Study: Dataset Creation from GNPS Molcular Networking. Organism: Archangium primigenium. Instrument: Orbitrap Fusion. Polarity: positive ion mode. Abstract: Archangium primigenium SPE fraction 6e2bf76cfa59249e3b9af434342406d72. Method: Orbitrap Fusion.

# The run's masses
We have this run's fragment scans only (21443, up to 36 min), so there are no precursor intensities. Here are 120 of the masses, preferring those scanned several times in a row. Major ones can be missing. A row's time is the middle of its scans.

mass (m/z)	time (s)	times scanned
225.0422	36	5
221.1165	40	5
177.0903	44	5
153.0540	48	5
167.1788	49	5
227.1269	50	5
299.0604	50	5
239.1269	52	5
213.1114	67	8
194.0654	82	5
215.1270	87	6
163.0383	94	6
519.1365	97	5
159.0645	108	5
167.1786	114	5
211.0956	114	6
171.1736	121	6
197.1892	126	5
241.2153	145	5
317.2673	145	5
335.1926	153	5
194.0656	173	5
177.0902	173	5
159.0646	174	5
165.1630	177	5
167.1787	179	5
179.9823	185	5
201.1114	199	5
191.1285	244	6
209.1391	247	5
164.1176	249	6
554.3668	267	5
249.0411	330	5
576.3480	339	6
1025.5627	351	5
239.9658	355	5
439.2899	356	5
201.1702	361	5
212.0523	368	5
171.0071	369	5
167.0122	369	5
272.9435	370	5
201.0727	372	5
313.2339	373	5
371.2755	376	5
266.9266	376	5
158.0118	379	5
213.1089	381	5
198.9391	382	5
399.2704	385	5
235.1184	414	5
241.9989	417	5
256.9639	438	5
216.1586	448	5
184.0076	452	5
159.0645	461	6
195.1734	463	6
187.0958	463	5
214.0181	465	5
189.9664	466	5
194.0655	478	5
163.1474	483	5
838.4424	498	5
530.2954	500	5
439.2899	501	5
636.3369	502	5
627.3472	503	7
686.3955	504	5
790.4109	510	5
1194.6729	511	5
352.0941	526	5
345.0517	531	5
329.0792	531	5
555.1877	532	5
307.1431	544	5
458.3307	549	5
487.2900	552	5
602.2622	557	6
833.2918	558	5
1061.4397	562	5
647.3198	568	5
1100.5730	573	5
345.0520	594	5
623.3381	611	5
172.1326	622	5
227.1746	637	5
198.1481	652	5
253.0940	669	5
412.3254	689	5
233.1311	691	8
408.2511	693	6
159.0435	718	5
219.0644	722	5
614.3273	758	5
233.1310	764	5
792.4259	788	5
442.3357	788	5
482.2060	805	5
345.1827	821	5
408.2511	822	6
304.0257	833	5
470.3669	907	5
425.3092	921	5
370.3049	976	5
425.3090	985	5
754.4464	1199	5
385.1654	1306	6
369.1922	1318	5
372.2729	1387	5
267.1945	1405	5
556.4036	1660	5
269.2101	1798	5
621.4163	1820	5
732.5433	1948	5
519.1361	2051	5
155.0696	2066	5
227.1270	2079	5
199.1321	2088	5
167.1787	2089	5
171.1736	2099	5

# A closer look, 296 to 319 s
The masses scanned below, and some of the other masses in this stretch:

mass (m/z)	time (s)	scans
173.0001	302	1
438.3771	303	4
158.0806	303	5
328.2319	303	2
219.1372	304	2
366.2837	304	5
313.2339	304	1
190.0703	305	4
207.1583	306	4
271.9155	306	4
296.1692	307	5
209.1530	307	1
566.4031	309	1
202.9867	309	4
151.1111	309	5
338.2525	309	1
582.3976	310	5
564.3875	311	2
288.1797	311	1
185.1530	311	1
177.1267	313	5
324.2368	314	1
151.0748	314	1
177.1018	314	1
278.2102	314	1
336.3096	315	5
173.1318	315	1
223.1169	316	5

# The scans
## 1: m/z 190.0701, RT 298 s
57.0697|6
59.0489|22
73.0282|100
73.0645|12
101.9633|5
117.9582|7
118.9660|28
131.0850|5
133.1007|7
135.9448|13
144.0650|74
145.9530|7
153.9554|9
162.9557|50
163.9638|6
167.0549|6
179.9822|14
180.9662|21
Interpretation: Losses from the precursor: CH2O2 to 144.0650. C7H12NO5+; most likely C7H11NO5 as [M+H]+. No structure assigned. Confidence 0.88.

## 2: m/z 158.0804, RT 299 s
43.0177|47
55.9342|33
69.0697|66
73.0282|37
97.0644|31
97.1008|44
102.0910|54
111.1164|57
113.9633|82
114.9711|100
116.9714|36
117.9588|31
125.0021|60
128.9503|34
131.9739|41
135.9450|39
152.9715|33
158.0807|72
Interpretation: Ion formula probably C7H12NO3+. The call may need more than this one scan.

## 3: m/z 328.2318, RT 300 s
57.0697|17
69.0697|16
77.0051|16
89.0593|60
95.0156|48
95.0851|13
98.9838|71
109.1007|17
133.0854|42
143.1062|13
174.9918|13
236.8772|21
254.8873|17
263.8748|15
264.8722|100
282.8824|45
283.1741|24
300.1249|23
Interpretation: Losses from the precursor: C2H7N to 283.1741. Ion formula probably C14H34NO7+. Some main peaks are unassigned, so the spectrum may be mixed.

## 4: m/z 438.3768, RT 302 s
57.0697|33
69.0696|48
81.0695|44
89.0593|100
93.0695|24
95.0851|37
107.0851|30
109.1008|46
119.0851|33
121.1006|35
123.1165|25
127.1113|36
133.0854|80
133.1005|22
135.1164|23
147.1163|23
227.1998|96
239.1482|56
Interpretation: Low-mass fragments fit 133.0854 C6H13O3+, 109.1008 C8H13+, 89.0593 C4H9O2+, 81.0695 C6H9+, 69.0696 C5H9+. Possible markers: 133.0854 (polyethylene glycol unit), 89.0593 (polyethylene glycol unit).

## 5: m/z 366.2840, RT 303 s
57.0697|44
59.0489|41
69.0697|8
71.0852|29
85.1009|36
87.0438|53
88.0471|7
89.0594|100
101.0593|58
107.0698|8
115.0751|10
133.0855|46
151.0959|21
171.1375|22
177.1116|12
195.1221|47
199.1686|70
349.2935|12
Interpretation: C18H40NO6+; most likely C18H36O6 as [M+NH4]+. No structure assigned. Confidence 0.97.

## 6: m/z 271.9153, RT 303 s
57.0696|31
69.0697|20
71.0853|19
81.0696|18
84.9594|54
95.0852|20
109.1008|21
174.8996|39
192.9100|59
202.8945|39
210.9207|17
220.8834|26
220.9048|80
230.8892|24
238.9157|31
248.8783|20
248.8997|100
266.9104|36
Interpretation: Low-mass fragments fit 71.0853 C5H11+, 69.0697 C5H9+, 57.0696 C4H9+.

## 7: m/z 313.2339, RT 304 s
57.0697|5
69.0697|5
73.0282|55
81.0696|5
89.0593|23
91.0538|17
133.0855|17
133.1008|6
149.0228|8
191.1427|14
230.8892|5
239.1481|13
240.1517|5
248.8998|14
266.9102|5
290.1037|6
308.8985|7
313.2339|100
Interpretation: C16H34NaO4+; most likely C16H34O4 as [M+Na]+. No structure assigned. Another ion of the same compound would help confirm this. Confidence 0.85.

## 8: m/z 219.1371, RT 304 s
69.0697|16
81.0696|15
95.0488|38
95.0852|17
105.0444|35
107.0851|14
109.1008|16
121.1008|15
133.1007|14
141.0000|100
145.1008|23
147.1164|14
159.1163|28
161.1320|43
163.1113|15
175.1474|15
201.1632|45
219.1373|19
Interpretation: Losses from the precursor: CO2 to 175.1474, C2H4O2 to 159.1163. C14H19O2+; most likely C14H18O2 as [M+H]+. No structure assigned. Confidence 0.77.

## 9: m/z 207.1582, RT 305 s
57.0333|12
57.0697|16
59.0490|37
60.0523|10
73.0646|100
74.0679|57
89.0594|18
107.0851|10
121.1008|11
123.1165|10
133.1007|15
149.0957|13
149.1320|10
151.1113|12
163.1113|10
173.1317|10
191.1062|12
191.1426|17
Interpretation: C10H23O4+; most likely C10H22O4 as [M+H]+. No structure assigned. Confidence 0.78.

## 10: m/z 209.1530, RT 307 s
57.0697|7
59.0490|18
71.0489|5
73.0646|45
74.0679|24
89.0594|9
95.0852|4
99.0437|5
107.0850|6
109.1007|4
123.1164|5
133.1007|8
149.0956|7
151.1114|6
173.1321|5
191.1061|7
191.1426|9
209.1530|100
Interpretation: Losses from the precursor: H2O to 191.1426, 2 H2O to 173.1321. C13H21O2+; most likely C13H20O2 as [M+H]+. No structure assigned. Confidence 0.78.

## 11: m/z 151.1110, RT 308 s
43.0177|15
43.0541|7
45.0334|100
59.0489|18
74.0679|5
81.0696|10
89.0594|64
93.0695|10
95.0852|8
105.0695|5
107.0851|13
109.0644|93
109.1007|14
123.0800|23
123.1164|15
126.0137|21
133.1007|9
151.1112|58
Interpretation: Composition C10H15O+; not identified further. Confidence 1.00.

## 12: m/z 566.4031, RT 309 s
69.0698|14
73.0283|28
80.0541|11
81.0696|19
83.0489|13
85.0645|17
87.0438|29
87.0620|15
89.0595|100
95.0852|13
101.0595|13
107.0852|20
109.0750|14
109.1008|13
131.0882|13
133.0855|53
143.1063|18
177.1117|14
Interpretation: Low-mass fragments fit 133.0855 C6H13O3+, 107.0852 C8H11+, 89.0595 C4H9O2+, 87.0438 C4H7O2+, 73.0283 C3H5O2+. Possible markers: 133.0855 (polyethylene glycol unit), 89.0595 (polyethylene glycol unit). Tentative formulas, best first: C32H56NO7+ 0.80.

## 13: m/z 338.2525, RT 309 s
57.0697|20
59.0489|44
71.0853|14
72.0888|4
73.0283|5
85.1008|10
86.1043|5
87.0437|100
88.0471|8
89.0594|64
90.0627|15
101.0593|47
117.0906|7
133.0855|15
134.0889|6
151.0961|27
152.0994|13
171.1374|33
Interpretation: C16H36NO6+; most likely C16H32O6 as [M+NH4]+. No structure assigned. Confidence 0.90.

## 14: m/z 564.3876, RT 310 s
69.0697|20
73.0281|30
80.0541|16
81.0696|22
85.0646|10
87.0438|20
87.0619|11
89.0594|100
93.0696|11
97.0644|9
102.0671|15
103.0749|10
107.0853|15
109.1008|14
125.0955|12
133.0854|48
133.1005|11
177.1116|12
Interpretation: Low-mass fragments fit 133.0854 C6H13O3+, 89.0594 C4H9O2+, 87.0438 C4H7O2+, 81.0696 C6H9+, 73.0281 C3H5O2+. Possible markers: 133.0854 (polyethylene glycol unit), 89.0594 (polyethylene glycol unit). Tentative formulas, best first: C32H54NO7+ 0.75.

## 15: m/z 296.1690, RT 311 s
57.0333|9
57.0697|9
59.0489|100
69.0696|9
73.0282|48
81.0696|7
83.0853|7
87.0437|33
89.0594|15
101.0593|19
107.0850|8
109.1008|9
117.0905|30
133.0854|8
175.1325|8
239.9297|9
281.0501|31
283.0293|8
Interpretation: Fragments: 87.0437 C4H7O2+, 73.0282 C3H5O2+, 59.0489 C3H7O+. C12H26NO7+; most likely C12H22O7 as [M+NH4]+. No structure assigned. Confidence 0.94.

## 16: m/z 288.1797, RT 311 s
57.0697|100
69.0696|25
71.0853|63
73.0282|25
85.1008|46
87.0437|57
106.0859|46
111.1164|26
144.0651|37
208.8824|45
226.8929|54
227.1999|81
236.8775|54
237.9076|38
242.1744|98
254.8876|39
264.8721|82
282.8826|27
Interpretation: Losses from the precursor: CH2O2 to 242.1744, C8H13NO5 to 85.1008. Assigned product ions: 242.1744 C13H24NO3+, 57.0697 C4H9+. C14H26NO5+; most likely C14H25NO5 as [M+H]+. No structure assigned. Confidence 0.87.

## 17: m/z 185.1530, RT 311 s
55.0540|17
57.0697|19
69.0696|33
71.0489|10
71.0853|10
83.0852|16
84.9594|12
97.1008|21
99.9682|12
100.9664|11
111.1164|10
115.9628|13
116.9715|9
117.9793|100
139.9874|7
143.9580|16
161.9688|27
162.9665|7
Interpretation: C11H21O2+; most likely C11H20O2 as [M+H]+. No structure assigned. Some main peaks are unassigned, so the spectrum may be mixed.

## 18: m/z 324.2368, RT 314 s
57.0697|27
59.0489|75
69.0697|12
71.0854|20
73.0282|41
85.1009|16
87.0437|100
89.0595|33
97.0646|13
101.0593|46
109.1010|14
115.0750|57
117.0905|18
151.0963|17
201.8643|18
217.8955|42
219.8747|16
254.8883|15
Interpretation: Assigned ions: 87.0437 C4H7O2+, 59.0489 C3H7O+. C15H34NO6+; most likely C15H30O6 as [M+NH4]+. No structure assigned. Confidence 0.93.

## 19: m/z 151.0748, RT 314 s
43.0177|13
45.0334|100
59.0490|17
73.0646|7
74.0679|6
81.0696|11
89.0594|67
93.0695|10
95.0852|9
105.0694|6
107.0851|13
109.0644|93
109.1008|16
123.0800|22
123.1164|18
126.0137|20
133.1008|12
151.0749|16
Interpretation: Assigned product ions: 123.0800 C8H11O+, 109.0644 C7H9O+, 107.0851 C8H11+, 59.0490 C3H7O+, 45.0334 C2H5O+, 43.0177 C2H3O+. Composition C9H11O2+; not identified further. Confidence 1.00.

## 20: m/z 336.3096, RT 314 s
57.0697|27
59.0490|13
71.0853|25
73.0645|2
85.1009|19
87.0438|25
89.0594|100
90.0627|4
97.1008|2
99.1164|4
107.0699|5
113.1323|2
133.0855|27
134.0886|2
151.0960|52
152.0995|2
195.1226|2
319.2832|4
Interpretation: Triethylene Glycol Monododecyl Ether, CCCCCCCCCCCCOCCOCCOCCO or a close isomer (C18H38O4, [M+NH4]+). Confidence 0.90. Likely class: Organooxygen compounds.
Candidates for C18H38O4 [M+NH4]+, with the chance of each:
- Triethylene Glycol Monododecyl Ether, CCCCCCCCCCCCOCCOCCOCCO 0.34
- 2-[2-[2-(10-methylundecoxy)ethoxy]ethoxy]ethanol, CC(C)CCCCCCCCCOCCOCCOCCO 0.06
- 2-[2-[2-(3-methylundecoxy)ethoxy]ethoxy]ethanol, CCCCCCCCC(C)CCOCCOCCOCCO 0.05
- 2-[2-[2-(9-methylundecoxy)ethoxy]ethoxy]ethanol, CCC(C)CCCCCCCCOCCOCCOCCO 0.04
- 2-[2-[2-(5-methylundecoxy)ethoxy]ethoxy]ethanol, CCCCCCC(C)CCCCOCCOCCOCCO 0.03
- something else 0.48

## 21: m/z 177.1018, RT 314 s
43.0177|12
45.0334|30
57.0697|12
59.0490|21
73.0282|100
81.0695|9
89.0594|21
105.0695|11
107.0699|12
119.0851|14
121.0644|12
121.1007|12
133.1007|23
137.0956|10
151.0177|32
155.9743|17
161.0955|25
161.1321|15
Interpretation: Low-mass fragments fit 133.1007 C10H13+, 119.0851 C9H11+, 57.0697 C4H9+, 45.0334 C2H5O+, 43.0177 C2H3O+.

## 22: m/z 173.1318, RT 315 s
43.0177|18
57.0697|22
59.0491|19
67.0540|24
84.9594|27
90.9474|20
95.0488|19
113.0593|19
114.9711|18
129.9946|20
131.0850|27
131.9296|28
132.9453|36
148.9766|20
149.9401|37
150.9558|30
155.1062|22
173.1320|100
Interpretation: Losses from the precursor: C3H6 to 131.0850. Ion formula probably C13H17+. Another ion of the same compound would help confirm this. Some main peaks are unassigned, so the spectrum may be mixed.

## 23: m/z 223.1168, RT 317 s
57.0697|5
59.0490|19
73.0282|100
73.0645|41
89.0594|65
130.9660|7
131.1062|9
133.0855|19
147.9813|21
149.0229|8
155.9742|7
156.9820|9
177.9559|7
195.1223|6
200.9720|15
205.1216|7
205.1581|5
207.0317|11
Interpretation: Fragment formulas: 89.0594 C4H9O2+, 73.0282 C3H5O2+. Tentatively 2-[2-[2-(2-hydroxyethoxy)ethoxy]ethoxy]ethyl formate, O=COCCOCCOCCOCCO (C9H18O6, [M+H]+). Confidence 0.50.
Candidates for C9H18O6 [M+H]+, with the chance of each:
- 2-[2-[2-(2-hydroxyethoxy)ethoxy]ethoxy]ethyl formate, O=COCCOCCOCCOCCO 0.50
- something else 0.50

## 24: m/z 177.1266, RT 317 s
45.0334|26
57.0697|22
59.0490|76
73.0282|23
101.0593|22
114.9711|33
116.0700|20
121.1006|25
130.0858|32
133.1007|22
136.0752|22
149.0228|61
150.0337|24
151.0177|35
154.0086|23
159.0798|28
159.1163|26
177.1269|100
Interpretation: Losses from the precursor: H2O to 159.1163. C12H17O+; most likely C12H16O as [M+H]+. No structure assigned.

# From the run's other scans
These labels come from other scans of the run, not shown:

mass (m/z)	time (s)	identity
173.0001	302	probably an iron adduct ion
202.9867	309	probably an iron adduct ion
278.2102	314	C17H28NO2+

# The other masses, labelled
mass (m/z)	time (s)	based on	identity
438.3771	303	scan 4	no label
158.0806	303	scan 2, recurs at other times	tentatively C7H12NO3+ (perhaps background, or a peak's tail)
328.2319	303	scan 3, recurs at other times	tentatively C14H34NO7+ (the spectrum may be mixed) (perhaps background, or a peak's tail)
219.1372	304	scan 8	probably C14H18O2 [M+H]+
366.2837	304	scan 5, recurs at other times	probably C18H36O6 [M+NH4]+ (perhaps background, or a peak's tail)
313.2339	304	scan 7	probably C16H34O4 [M+Na]+
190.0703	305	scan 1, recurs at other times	probably C7H11NO5 [M+H]+ (perhaps background, or a peak's tail)
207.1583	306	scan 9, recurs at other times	probably C10H22O4 [M+H]+ (perhaps background, or a peak's tail)
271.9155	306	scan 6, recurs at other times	no label (perhaps background, or a peak's tail)
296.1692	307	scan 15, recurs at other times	probably C12H22O7 [M+NH4]+ (perhaps background, or a peak's tail)
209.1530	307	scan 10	probably C13H20O2 [M+H]+
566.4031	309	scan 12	no label
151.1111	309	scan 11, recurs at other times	C10H15O+ (perhaps background, or a peak's tail)
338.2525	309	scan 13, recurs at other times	probably C16H32O6 [M+NH4]+ (perhaps background, or a peak's tail)
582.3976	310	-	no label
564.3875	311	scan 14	no label
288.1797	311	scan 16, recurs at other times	probably C14H25NO5 [M+H]+ (perhaps background, or a peak's tail)
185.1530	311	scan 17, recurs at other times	probably C11H20O2 [M+H]+ (the spectrum may be mixed) (perhaps background, or a peak's tail)
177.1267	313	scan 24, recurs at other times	probably C12H16O [M+H]+ (perhaps background, or a peak's tail)
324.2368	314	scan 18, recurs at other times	probably C15H30O6 [M+NH4]+ (perhaps background, or a peak's tail)
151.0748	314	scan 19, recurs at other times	C9H11O2+ (perhaps background, or a peak's tail)
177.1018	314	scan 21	no label
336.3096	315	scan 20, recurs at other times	Triethylene Glycol Monododecyl Ether or an isomer, C18H38O4 [M+NH4]+, usually a lab contaminant (perhaps background, or a peak's tail)
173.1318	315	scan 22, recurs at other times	tentatively C13H17+ (the spectrum may be mixed) (perhaps background, or a peak's tail)
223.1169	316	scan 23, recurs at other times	tentatively 2-[2-[2-(2-hydroxyethoxy)ethoxy]ethoxy]ethyl formate, C9H18O6 [M+H]+, usually a lab contaminant (perhaps background, or a peak's tail)